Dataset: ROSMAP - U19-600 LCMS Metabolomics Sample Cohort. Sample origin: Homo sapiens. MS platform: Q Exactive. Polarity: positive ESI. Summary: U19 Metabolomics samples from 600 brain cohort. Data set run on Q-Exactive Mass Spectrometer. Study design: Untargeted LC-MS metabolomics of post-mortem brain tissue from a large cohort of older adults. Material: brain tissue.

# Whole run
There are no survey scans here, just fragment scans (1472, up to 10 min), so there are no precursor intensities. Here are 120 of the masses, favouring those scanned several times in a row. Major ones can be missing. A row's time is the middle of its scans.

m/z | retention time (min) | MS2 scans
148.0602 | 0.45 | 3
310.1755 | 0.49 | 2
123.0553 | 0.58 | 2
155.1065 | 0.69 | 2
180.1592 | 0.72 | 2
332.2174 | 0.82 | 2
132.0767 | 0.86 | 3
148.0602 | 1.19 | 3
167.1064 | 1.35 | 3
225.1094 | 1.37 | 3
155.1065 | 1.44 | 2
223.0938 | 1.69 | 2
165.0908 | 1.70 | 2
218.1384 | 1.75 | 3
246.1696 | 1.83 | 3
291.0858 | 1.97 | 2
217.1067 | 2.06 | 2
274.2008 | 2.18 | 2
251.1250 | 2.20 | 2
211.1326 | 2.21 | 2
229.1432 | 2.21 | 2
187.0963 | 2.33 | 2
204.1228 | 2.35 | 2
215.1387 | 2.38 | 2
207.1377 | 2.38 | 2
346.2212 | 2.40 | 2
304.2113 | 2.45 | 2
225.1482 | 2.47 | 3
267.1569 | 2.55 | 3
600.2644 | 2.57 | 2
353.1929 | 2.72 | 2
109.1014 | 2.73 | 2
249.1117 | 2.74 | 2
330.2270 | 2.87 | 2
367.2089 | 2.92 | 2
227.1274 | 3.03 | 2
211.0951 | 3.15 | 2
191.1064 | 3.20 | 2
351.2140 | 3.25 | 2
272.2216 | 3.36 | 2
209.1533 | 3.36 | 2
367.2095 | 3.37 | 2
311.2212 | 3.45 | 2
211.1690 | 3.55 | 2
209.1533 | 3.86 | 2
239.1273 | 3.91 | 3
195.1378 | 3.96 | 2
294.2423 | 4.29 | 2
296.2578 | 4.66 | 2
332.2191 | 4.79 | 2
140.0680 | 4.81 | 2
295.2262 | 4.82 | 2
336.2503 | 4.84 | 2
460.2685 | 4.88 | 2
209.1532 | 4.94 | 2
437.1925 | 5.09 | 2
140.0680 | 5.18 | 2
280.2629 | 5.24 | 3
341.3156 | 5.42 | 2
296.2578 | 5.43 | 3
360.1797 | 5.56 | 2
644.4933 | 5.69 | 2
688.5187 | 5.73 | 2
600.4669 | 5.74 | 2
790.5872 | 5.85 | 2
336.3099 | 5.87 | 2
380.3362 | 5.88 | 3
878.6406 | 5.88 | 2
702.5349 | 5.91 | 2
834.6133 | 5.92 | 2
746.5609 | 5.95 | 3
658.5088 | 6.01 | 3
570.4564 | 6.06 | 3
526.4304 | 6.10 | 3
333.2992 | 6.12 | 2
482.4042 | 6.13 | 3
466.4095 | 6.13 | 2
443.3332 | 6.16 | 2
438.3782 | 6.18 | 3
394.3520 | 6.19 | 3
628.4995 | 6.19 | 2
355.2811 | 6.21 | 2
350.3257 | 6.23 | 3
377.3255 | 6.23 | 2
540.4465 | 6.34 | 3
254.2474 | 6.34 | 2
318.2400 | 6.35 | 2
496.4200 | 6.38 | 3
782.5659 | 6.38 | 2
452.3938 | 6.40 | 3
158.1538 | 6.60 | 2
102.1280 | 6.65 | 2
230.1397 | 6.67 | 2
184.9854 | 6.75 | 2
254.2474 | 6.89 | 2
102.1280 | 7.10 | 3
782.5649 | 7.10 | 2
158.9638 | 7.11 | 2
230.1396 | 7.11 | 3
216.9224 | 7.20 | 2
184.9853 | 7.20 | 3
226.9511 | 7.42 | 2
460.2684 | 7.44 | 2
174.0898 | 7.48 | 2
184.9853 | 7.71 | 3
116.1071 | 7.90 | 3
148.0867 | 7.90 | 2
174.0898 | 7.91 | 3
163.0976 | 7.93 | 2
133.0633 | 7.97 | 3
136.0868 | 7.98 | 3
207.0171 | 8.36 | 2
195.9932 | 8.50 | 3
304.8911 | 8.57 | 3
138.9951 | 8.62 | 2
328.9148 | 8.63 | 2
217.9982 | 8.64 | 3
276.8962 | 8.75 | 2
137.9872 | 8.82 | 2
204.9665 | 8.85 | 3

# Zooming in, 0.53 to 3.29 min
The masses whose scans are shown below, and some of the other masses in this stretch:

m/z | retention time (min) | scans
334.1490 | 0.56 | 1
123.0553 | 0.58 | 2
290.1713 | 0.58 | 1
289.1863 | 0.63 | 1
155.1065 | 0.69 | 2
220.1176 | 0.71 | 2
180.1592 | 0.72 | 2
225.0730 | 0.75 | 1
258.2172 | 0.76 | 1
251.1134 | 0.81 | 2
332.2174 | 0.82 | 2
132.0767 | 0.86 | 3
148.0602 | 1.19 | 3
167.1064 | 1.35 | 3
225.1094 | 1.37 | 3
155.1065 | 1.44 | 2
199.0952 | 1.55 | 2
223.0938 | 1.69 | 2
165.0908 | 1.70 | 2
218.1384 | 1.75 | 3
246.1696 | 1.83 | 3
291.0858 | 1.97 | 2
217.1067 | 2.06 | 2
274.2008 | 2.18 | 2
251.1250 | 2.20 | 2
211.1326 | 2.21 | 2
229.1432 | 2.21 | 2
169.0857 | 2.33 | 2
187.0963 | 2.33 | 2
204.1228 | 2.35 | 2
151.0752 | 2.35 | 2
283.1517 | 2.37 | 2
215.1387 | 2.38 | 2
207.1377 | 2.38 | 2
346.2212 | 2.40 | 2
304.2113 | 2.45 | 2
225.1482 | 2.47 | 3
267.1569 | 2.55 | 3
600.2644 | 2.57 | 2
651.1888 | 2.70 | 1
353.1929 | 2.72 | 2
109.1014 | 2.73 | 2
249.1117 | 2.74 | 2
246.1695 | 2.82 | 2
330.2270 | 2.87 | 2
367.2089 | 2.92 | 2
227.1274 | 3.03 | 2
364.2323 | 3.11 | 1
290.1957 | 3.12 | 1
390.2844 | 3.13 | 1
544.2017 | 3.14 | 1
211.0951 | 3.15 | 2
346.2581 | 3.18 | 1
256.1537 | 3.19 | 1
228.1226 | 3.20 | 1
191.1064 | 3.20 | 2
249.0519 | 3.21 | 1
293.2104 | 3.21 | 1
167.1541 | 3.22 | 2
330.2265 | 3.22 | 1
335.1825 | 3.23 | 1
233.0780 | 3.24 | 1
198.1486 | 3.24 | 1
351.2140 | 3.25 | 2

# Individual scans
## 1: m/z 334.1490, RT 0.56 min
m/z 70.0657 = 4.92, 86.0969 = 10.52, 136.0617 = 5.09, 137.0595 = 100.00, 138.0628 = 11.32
Tentatively vanilloloside, COc1cc(CO)ccc1OC1OC(CO)C(O)C(O)C1O or a related isomer (C14H20O8, [M+NH4]+). Class: Organooxygen compounds.
Fragment ions:
  137.0595 C8H9O2+

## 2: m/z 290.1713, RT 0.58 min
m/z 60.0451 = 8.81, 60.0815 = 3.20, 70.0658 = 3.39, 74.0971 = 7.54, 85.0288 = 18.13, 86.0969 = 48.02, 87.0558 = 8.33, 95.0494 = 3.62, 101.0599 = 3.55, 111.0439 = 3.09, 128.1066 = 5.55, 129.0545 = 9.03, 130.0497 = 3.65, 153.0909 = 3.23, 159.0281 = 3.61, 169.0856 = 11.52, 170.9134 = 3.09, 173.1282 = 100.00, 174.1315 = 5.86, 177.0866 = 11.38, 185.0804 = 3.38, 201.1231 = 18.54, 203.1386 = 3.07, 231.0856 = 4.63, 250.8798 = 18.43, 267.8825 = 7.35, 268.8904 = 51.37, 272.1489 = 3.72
Ion C12H24N3O5+, likely [M+H]+ of C12H23N3O5; structure open.
Fragment ions:
  201.1231 C9H17N2O3+ (loss of C3H7NO2)
  177.0866 C6H13N2O4+
  173.1282 C8H17N2O2+
  169.0856 C9H13O3+
  129.0545 C6H9O3+
  128.1066 C7H14NO+
  87.0558 C3H7N2O+
  86.0969 C5H12N+
  85.0288 C4H5O2+
  74.0971 C4H12N+
  60.0451 C2H6NO+

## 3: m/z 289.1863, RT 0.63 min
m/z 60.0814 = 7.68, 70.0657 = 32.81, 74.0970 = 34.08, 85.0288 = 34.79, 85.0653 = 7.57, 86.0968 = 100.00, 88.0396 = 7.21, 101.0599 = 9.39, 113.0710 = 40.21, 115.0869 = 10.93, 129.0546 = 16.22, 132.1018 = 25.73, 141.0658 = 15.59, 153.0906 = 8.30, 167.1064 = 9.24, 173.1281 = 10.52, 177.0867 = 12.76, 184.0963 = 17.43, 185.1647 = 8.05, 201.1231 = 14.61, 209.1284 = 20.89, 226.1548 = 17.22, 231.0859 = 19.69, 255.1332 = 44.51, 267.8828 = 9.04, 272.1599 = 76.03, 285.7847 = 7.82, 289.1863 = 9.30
Best ion formula, uncertain: C12H25N4O4+. Class: Carboxylic acids and derivatives.
Fragment ions:
  289.1863 C12H25N4O4+ (precursor)
  272.1599 C12H22N3O4+ (loss of NH3)
  226.1548 C11H20N3O2+ (loss of CH5NO2)
  209.1284 C11H17N2O2+
  201.1231 C9H17N2O3+ (loss of C3H8N2O)
  185.1647 C10H21N2O+
  184.0963 C9H14NO3+
  177.0867 C6H13N2O4+
  173.1281 C8H17N2O2+
  167.1064 C10H15O2+
  153.0906 C9H13O2+
  141.0658 C6H9N2O2+
  132.1018 C6H14NO2+
  129.0546 C6H9O3+
  115.0869 C5H11N2O+
  113.0710 C5H9N2O+
  101.0599 C5H9O2+
  88.0396 C3H6NO2+
  86.0968 C5H12N+
  85.0653 C5H9O+
  85.0288 C4H5O2+
  74.0970 C4H12N+
  70.0657 C4H8N+
  60.0814 C3H10N+

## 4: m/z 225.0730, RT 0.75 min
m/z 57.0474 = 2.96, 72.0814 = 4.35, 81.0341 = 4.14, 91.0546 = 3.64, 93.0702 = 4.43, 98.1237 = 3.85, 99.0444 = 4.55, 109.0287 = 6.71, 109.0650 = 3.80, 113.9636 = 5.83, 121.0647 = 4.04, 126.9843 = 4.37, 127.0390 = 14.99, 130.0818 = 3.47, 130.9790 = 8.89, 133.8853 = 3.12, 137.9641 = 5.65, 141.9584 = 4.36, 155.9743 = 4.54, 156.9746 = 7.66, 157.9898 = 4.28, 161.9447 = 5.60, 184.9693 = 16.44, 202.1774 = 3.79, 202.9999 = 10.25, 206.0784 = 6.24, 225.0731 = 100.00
The ion is C9H14NaO5+. This ion alone may not settle the call.

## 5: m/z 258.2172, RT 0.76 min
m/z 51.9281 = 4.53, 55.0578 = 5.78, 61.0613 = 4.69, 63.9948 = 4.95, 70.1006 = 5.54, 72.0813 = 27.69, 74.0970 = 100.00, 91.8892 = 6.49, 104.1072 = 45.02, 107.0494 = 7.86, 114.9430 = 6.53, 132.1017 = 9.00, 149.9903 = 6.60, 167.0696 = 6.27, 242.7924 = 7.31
Small ions: 132.1017 C6H14NO2+, 104.1072 C5H14NO+. No confident formula. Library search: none.

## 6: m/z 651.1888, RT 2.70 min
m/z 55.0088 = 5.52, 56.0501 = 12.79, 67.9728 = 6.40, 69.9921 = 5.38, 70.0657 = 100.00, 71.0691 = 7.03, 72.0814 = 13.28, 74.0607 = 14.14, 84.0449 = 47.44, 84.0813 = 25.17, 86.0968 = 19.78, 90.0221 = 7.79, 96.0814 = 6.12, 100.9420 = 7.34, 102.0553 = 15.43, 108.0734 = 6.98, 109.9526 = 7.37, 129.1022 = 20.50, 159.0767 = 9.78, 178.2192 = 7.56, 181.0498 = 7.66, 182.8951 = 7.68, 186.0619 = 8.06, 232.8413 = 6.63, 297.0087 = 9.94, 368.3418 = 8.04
Small ions: 159.0767 C6H11N2O3+, 129.1022 C6H13N2O+, 102.0553 C4H8NO2+, 86.0968 C5H12N+, 84.0813 C5H10N+. No confident formula. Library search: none.

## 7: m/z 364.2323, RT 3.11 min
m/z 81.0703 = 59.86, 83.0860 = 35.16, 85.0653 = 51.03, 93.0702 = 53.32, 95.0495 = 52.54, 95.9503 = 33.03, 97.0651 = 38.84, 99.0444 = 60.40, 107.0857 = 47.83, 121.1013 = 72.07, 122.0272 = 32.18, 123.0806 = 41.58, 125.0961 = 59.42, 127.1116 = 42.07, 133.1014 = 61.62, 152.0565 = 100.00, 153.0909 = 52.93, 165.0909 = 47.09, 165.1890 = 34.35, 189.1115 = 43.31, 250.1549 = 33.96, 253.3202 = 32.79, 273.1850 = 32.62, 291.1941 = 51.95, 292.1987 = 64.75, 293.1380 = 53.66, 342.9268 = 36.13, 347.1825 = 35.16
Best ion formula, uncertain: C17H34NO7+. This ion alone may not settle the call.
Fragment ions:
  189.1115 C9H17O4+
  165.0909 C10H13O2+
  153.0909 C9H13O2+
  133.1014 C10H13+
  127.1116 C8H15O+
  125.0961 C8H13O+
  123.0806 C8H11O+
  121.1013 C9H13+
  107.0857 C8H11+
  99.0444 C5H7O2+
  97.0651 C6H9O+
  95.0495 C6H7O+
  93.0702 C7H9+
  85.0653 C5H9O+
  83.0860 C6H11+
  81.0703 C6H9+

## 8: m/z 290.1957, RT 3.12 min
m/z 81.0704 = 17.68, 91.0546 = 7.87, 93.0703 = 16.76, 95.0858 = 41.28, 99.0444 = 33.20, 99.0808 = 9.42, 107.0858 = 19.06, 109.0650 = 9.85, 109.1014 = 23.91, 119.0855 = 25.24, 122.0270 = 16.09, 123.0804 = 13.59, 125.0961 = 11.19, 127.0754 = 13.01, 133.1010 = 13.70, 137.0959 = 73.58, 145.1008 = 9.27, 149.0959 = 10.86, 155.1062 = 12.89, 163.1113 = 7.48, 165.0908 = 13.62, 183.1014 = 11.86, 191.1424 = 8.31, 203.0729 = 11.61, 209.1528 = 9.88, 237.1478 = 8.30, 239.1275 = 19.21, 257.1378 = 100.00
Ion C14H28NO5+, likely [M+NH4]+ of C14H24O5; structure open.
Fragment ions:
  237.1478 C14H21O3+ (loss of 2 H2O + NH3)
  209.1528 C13H21O2+
  191.1424 C13H19O+
  163.1113 C11H15O+
  155.1062 C9H15O2+
  149.0959 C10H13O+
  145.1008 C11H13+
  137.0959 C9H13O+
  133.1010 C10H13+
  127.0754 C7H11O2+
  125.0961 C8H13O+
  123.0804 C8H11O+
  119.0855 C9H11+
  109.1014 C8H13+
  109.0650 C7H9O+
  107.0858 C8H11+
  99.0808 C6H11O+
  99.0444 C5H7O2+
  95.0858 C7H11+
  93.0703 C7H9+
  91.0546 C7H7+
  81.0704 C6H9+

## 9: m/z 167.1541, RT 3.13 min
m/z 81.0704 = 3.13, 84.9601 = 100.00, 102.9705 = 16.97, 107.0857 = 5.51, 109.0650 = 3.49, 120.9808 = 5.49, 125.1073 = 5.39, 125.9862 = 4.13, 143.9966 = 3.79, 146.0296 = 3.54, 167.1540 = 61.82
Best ion formula, uncertain: C10H19N2+. This spectrum alone may not be enough to confirm it. Much of the strong signal is not assigned to this ion.

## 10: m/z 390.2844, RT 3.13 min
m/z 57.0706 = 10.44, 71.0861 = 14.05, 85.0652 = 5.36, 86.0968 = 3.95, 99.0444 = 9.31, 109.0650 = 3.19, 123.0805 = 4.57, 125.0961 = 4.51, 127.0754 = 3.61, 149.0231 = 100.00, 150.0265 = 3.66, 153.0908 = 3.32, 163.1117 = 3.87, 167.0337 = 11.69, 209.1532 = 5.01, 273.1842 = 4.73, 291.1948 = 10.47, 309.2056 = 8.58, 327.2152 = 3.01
The ion is C20H40NO6+. A better scan would help confirm this.
Fragment ions:
  309.2056 C18H29O4+
  291.1948 C18H27O3+
  273.1842 C18H25O2+
  209.1532 C13H21O2+
  167.0337 C8H7O4+
  149.0231 C8H5O3+
  125.0961 C8H13O+
  123.0805 C8H11O+
  99.0444 C5H7O2+
  85.0652 C5H9O+
  71.0861 C5H11+
  57.0706 C4H9+

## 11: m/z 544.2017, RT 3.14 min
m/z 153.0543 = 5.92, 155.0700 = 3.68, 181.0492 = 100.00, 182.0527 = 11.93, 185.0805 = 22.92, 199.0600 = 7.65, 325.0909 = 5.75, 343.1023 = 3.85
Tentatively COc1cc(C(=O)OCC2OC(Oc3cc(OC)c(OC)c(OC)c3)C(O)C(O)C2O)cc(OC)c1O or a related isomer (C24H30O13, [M+NH4]+). Class: Tannins.
Ranked candidates for C24H30O13 [M+NH4]+:
  38% COc1cc(C(=O)OCC2OC(Oc3cc(OC)c(OC)c(OC)c3)C(O)C(O)C2O)cc(OC)c1O
  62% none of these
Fragment ions:
  199.0600 C9H11O5+
  185.0805 C9H13O4+
  181.0492 C9H9O4+
  153.0543 C8H9O3+

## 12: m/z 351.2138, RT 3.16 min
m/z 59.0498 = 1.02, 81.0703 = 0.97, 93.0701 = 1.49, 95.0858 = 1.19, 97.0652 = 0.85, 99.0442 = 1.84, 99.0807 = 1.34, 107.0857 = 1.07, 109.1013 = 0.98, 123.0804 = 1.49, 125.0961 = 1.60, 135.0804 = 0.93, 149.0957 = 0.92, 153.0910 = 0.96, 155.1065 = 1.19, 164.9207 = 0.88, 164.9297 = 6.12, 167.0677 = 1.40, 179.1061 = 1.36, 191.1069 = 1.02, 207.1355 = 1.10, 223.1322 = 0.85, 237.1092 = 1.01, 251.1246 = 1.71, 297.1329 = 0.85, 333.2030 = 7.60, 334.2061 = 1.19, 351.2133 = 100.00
Ion C18H32NaO5+, likely [M+Na]+ of C18H32O5; structure open. This ion alone may not settle the call.
Fragment ions:
  351.2133 C18H32NaO5+ (precursor)
  333.2030 C18H30NaO4+ (loss of H2O)
  251.1246 C12H20NaO4+
  237.1092 C11H18NaO4+
  223.1322 C13H19O3+
  207.1355 C11H20NaO2+
  191.1069 C12H15O2+
  179.1061 C11H15O2+
  167.0677 C7H12NaO3+
  155.1065 C9H15O2+
  153.0910 C9H13O2+
  149.0957 C10H13O+
  135.0804 C9H11O+
  125.0961 C8H13O+
  123.0804 C8H11O+
  109.1013 C8H13+
  107.0857 C8H11+
  99.0807 C6H11O+
  99.0442 C5H7O2+
  97.0652 C6H9O+
  95.0858 C7H11+
  93.0701 C7H9+
  81.0703 C6H9+
  59.0498 C3H7O+

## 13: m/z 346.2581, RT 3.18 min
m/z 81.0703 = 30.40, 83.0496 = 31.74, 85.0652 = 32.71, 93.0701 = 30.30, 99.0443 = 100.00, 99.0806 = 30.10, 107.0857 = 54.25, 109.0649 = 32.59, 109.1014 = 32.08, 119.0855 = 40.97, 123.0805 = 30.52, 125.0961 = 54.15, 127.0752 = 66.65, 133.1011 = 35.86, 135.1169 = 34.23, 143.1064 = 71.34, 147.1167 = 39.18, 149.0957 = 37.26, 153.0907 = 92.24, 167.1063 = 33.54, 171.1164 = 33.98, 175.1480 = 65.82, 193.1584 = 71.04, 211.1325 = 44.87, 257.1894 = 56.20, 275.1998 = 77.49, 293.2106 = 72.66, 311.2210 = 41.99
Comes out with scan 12, and together they fit one molecule, C18H32O5, as [M+Na]+ there and [M+NH4]+ here. That would make the ion C18H36NO5+.
Fragment ions:
  311.2210 C18H31O4+ (loss of H2O + NH3)
  293.2106 C18H29O3+ (loss of 2 H2O + NH3)
  275.1998 C18H27O2+
  257.1894 C18H25O+
  175.1480 C13H19+
  171.1164 C13H15+
  167.1063 C10H15O2+
  153.0907 C9H13O2+
  149.0957 C10H13O+
  147.1167 C11H15+
  143.1064 C8H15O2+
  135.1169 C10H15+
  133.1011 C10H13+
  127.0752 C7H11O2+
  125.0961 C8H13O+
  123.0805 C8H11O+
  119.0855 C9H11+
  109.1014 C8H13+
  109.0649 C7H9O+
  107.0857 C8H11+
  99.0806 C6H11O+
  99.0443 C5H7O2+
  93.0701 C7H9+
  85.0652 C5H9O+
  83.0496 C5H7O+
  81.0703 C6H9+

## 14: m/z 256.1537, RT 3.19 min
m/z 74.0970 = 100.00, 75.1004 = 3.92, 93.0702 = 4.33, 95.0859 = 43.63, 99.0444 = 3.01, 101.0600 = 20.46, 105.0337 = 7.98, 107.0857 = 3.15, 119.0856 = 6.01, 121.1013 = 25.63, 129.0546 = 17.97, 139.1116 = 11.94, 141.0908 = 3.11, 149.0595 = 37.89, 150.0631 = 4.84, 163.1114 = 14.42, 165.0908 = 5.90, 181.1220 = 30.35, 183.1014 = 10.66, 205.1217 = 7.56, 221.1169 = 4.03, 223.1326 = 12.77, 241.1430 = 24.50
Best ion formula, uncertain: C13H22NO4+. Class: Benzene and substituted derivatives.
Fragment ions:
  221.1169 C13H17O3+ (loss of H2O + NH3)
  183.1014 C10H15O3+ (loss of C3H7NO)
  181.1220 C11H17O2+ (loss of C2H5NO2)
  165.0908 C10H13O2+ (loss of C3H9NO2)
  163.1114 C11H15O+ (loss of C2H7NO3)
  139.1116 C9H15O+
  129.0546 C6H9O3+
  121.1013 C9H13+
  119.0856 C9H11+
  105.0337 C7H5O+
  101.0600 C5H9O2+
  95.0859 C7H11+
  93.0702 C7H9+

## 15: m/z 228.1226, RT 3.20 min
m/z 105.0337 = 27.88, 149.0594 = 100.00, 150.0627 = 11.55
[M+NH4]+ of C11H14O4, probably 2-(2-Hydroxyethoxy)ethyl benzoate, O=C(OCCOCCO)c1ccccc1. Class: Benzene and substituted derivatives.
Ranked candidates for C11H14O4 [M+NH4]+:
  82% 2-(2-Hydroxyethoxy)ethyl benzoate, O=C(OCCOCCO)c1ccccc1
  18% none of these
Fragment ions:
  149.0594 C9H9O2+
  105.0337 C7H5O+ benzoyl

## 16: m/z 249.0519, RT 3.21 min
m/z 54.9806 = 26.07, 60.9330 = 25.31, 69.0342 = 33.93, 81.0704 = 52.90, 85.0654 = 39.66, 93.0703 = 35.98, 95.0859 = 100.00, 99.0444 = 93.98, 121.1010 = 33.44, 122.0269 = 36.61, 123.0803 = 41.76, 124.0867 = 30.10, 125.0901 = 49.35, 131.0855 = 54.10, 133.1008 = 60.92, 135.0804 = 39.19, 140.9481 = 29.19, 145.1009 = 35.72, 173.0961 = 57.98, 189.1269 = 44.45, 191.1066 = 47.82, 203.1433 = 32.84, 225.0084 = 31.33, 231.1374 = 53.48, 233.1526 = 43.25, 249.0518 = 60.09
Comes out with scan 15, and together they fit one molecule, C11H14O4, as [M+NH4]+ there and [M+K]+ here. Going by this scan only: Best ion formula, uncertain: C14H10NaO3+. A better scan would help confirm this. Much of the strong signal is not assigned to this ion.

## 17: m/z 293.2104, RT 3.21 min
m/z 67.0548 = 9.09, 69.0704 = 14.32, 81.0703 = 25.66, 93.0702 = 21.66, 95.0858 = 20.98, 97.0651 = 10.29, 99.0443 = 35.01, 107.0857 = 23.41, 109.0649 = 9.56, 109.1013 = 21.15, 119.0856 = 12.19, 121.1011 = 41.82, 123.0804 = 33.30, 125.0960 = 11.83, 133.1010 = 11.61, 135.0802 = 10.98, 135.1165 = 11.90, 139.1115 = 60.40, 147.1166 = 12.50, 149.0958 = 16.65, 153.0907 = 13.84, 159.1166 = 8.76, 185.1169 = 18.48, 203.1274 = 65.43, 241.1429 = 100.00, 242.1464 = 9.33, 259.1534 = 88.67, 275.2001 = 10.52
The ion is C18H29O3+.
Fragment ions:
  275.2001 C18H27O2+ (loss of H2O)
  185.1169 C10H17O3+
  159.1166 C12H15+
  153.0907 C9H13O2+
  149.0958 C10H13O+
  147.1166 C11H15+
  139.1115 C9H15O+
  135.1165 C10H15+
  135.0802 C9H11O+
  133.1010 C10H13+
  125.0960 C8H13O+
  123.0804 C8H11O+
  121.1011 C9H13+
  119.0856 C9H11+
  109.1013 C8H13+
  109.0649 C7H9O+
  107.0857 C8H11+
  99.0443 C5H7O2+
  97.0651 C6H9O+
  95.0858 C7H11+
  93.0702 C7H9+
  81.0703 C6H9+
  69.0704 C5H9+
  67.0548 C5H7+

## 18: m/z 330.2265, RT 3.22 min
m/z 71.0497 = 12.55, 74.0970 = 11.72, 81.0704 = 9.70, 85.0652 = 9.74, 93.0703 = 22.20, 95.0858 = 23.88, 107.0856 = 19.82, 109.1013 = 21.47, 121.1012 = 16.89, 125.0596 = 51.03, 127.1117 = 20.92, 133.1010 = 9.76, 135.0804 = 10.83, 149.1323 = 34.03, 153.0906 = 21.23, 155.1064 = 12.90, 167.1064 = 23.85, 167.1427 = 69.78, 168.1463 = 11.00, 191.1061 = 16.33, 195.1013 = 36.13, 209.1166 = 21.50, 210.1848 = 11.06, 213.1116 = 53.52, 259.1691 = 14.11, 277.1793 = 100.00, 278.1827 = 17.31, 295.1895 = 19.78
Ion C17H32NO5+, likely [M+NH4]+ of C17H28O5; structure open.
Fragment ions:
  277.1793 C17H25O3+ (loss of 2 H2O + NH3)
  259.1691 C17H23O2+
  213.1116 C11H17O4+
  210.1848 C13H24NO+
  167.1427 C11H19O+
  167.1064 C10H15O2+
  155.1064 C9H15O2+
  153.0906 C9H13O2+
  149.1323 C11H17+
  135.0804 C9H11O+
  133.1010 C10H13+
  127.1117 C8H15O+
  125.0596 C7H9O2+
  121.1012 C9H13+
  109.1013 C8H13+
  107.0856 C8H11+
  95.0858 C7H11+
  93.0703 C7H9+
  85.0652 C5H9O+
  81.0704 C6H9+
  71.0497 C4H7O+

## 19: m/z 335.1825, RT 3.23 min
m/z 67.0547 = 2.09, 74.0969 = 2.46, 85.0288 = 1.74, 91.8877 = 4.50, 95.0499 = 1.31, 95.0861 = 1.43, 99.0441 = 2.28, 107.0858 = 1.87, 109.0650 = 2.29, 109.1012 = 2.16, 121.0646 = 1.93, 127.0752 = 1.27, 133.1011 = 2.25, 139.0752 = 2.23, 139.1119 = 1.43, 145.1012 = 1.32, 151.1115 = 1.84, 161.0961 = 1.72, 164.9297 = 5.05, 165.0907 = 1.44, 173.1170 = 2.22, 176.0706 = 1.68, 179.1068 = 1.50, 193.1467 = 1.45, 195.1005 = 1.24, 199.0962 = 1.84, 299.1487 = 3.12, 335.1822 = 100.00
Elutes with scan 18, and the two masses fit one molecule, C17H28O5, as [M+NH4]+ there and [M+Na]+ here. So this ion is probably C17H28NaO5+.
Fragment ions:
  335.1822 C17H28NaO5+ (precursor)
  199.0962 C10H15O4+
  179.1068 C11H15O2+
  173.1170 C9H17O3+
  165.0907 C10H13O2+
  161.0961 C11H13O+
  151.1115 C10H15O+
  145.1012 C11H13+
  139.1119 C9H15O+
  139.0752 C8H11O2+
  133.1011 C10H13+
  127.0752 C7H11O2+
  121.0646 C8H9O+
  109.1012 C8H13+
  109.0650 C7H9O+
  107.0858 C8H11+
  99.0441 C5H7O2+
  95.0861 C7H11+
  95.0499 C6H7O+
  85.0288 C4H5O2+
  67.0547 C5H7+

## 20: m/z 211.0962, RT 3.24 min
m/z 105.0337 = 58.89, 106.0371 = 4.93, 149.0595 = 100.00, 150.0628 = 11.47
[M+H]+ of C11H14O4, probably 2-(2-Hydroxyethoxy)ethyl benzoate, O=C(OCCOCCO)c1ccccc1. Class: Benzene and substituted derivatives.
Ranked candidates for C11H14O4 [M+H]+:
  76% 2-(2-Hydroxyethoxy)ethyl benzoate, O=C(OCCOCCO)c1ccccc1
  24% none of these
Fragment ions:
  149.0595 C9H9O2+ (loss of C2H6O2)
  105.0337 C7H5O+ benzoyl

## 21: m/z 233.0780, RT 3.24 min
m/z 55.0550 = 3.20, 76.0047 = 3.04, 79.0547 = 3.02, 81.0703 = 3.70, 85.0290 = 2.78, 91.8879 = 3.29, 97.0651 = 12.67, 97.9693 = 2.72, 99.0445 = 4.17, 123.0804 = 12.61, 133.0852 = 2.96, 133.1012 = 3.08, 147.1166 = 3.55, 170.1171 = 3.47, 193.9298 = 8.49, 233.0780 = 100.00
Comes out with scan 15, and together they fit one molecule, C11H14O4, as [M+NH4]+ there and [M+Na]+ here. The ion is then C11H14NaO4+.
Fragment ions:
  233.0780 C11H14NaO4+ (precursor)
  123.0804 C8H11O+
  99.0445 C5H7O2+
  97.0651 C6H9O+
  85.0290 C4H5O2+
  81.0703 C6H9+
  79.0547 C6H7+
  55.0550 C4H7+

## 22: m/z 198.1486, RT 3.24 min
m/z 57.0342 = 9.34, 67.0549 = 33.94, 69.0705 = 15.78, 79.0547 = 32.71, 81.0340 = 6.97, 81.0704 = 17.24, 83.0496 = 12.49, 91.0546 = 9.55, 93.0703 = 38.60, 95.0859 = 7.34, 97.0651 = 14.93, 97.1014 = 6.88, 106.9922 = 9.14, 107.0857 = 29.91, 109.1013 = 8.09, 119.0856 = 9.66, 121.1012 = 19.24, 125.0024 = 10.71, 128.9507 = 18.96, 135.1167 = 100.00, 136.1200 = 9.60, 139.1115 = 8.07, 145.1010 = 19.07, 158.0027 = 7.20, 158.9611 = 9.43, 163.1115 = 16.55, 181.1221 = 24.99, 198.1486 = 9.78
Best ion formula, uncertain: C11H20NO2+.
Fragment ions:
  198.1486 C11H20NO2+ (precursor)
  181.1221 C11H17O2+ (loss of NH3)
  163.1115 C11H15O+ (loss of H2O + NH3)
  145.1010 C11H13+ (loss of 2 H2O + NH3)
  139.1115 C9H15O+ (loss of C2H5NO)
  135.1167 C10H15+ (loss of CH5NO2)
  121.1012 C9H13+ (loss of C2H7NO2)
  119.0856 C9H11+
  109.1013 C8H13+ (loss of C3H7NO2)
  107.0857 C8H11+ (loss of C3H9NO2)
  97.1014 C7H13+
  97.0651 C6H9O+
  95.0859 C7H11+
  93.0703 C7H9+
  91.0546 C7H7+
  83.0496 C5H7O+
  81.0704 C6H9+
  81.0340 C5H5O+
  79.0547 C6H7+
  69.0705 C5H9+
  67.0549 C5H7+
  57.0342 C3H5O+

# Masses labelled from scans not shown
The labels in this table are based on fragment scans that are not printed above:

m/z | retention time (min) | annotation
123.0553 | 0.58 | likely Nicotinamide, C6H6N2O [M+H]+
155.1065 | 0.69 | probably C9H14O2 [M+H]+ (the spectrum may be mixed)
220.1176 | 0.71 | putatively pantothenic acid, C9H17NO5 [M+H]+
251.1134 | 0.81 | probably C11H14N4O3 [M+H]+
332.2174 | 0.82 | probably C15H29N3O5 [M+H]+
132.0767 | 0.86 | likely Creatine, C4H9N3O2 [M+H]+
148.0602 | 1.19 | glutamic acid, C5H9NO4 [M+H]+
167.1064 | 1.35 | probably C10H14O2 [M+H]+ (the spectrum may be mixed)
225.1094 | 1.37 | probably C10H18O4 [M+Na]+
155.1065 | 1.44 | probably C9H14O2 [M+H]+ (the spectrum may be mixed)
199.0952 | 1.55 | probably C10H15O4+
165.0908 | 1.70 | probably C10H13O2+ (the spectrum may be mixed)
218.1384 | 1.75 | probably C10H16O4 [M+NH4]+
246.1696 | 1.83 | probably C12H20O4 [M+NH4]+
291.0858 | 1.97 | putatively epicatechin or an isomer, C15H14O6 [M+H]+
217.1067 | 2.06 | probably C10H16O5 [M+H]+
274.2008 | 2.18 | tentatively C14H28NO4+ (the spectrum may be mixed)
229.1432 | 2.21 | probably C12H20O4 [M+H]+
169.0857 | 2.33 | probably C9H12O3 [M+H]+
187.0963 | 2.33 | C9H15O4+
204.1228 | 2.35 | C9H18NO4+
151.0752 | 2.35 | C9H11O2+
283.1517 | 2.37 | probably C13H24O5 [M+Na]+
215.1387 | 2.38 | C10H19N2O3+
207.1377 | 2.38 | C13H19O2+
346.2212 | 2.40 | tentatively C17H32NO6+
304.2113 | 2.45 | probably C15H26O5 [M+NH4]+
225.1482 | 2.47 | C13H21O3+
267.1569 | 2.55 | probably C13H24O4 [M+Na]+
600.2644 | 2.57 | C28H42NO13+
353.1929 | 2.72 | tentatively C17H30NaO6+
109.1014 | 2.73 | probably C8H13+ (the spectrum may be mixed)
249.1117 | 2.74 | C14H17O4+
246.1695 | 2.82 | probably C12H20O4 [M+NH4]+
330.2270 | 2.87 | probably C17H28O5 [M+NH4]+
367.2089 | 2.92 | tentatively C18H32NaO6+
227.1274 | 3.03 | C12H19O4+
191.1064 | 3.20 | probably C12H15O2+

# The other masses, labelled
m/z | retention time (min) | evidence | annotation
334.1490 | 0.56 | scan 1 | tentatively vanilloloside or an isomer, C14H20O8 [M+NH4]+
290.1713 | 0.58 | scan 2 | probably C12H23N3O5 [M+H]+
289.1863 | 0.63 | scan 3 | tentatively C12H25N4O4+
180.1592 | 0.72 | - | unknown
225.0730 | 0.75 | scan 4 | probably C9H14NaO5+
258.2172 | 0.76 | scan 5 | unknown
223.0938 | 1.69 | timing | probably [M+Na]+ of the molecule that gives 218.1384 (C10H16O4)
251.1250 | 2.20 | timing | probably [M+Na]+ of the molecule that gives 229.1432 (C12H20O4)
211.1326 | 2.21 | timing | probably [M+H-H2O]+ of the molecule that gives 229.1432 (C12H20O4)
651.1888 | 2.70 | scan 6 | unknown
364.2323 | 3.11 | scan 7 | tentatively C17H34NO7+
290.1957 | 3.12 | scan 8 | probably C14H24O5 [M+NH4]+
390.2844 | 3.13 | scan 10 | probably C20H40NO6+
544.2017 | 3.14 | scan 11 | tentatively COc1cc(C(=O)OCC2OC(Oc3cc(OC)c(OC)c(OC)c3)C(O)C(O)C2O)cc(OC)c1O or an isomer, C24H30O13 [M+NH4]+
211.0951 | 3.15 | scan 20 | likely 2-(2-Hydroxyethoxy)ethyl benzoate, C11H14O4 [M+H]+, usually a lab contaminant
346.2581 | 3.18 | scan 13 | probably C18H32O5 [M+NH4]+
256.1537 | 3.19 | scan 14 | tentatively C13H22NO4+
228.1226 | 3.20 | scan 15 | likely 2-(2-Hydroxyethoxy)ethyl benzoate, C11H14O4 [M+NH4]+, usually a lab contaminant
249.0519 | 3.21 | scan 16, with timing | tentatively C14H10NaO3+ (the spectrum may be mixed), though it may just be [M+K]+ of the molecule that gives 211.0951 (likely 2-(2-Hydroxyethoxy)ethyl benzoate), usually a lab contaminant
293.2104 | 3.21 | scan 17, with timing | probably [M+H-2H2O]+ of the molecule that gives 346.2581 (C18H32O5)
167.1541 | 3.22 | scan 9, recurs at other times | tentatively C10H19N2+ (the spectrum may be mixed) (perhaps background, or a peak's tail)
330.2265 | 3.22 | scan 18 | probably C17H28O5 [M+NH4]+
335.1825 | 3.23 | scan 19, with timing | probably [M+Na]+ of the molecule that gives 330.2265 (C17H28O5)
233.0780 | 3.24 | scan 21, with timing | probably [M+Na]+ of the molecule that gives 228.1226 (likely 2-(2-Hydroxyethoxy)ethyl benzoate), usually a lab contaminant
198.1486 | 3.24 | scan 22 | tentatively C11H20NO2+
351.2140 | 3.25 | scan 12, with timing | probably [M+Na]+ of the molecule that gives 346.2581 (C18H32O5)

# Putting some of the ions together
- At 1.75 min, 2 masses probably come from one molecule, C10H16O4: 218.1384 [M+NH4]+ and 223.0938 [M+Na]+.
- At 2.21 min, 3 masses probably come from one molecule, C12H20O4: 229.1432 [M+H]+, 251.1250 [M+Na]+ and 211.1326 [M+H-H2O]+.
- At 3.18 min, 3 masses probably come from one molecule, C18H32O5: 346.2581 [M+NH4]+, 351.2140 [M+Na]+ and 293.2104 [M+H-2H2O]+.
- At 3.20 min, 2 masses probably come from one molecule, likely 2-(2-Hydroxyethoxy)ethyl benzoate (C11H14O4), usually a lab contaminant: 228.1226 [M+NH4]+ and 233.0780 [M+Na]+.
- At 3.22 min, 2 masses probably come from one molecule, C17H28O5: 330.2265 [M+NH4]+ and 335.1825 [M+Na]+.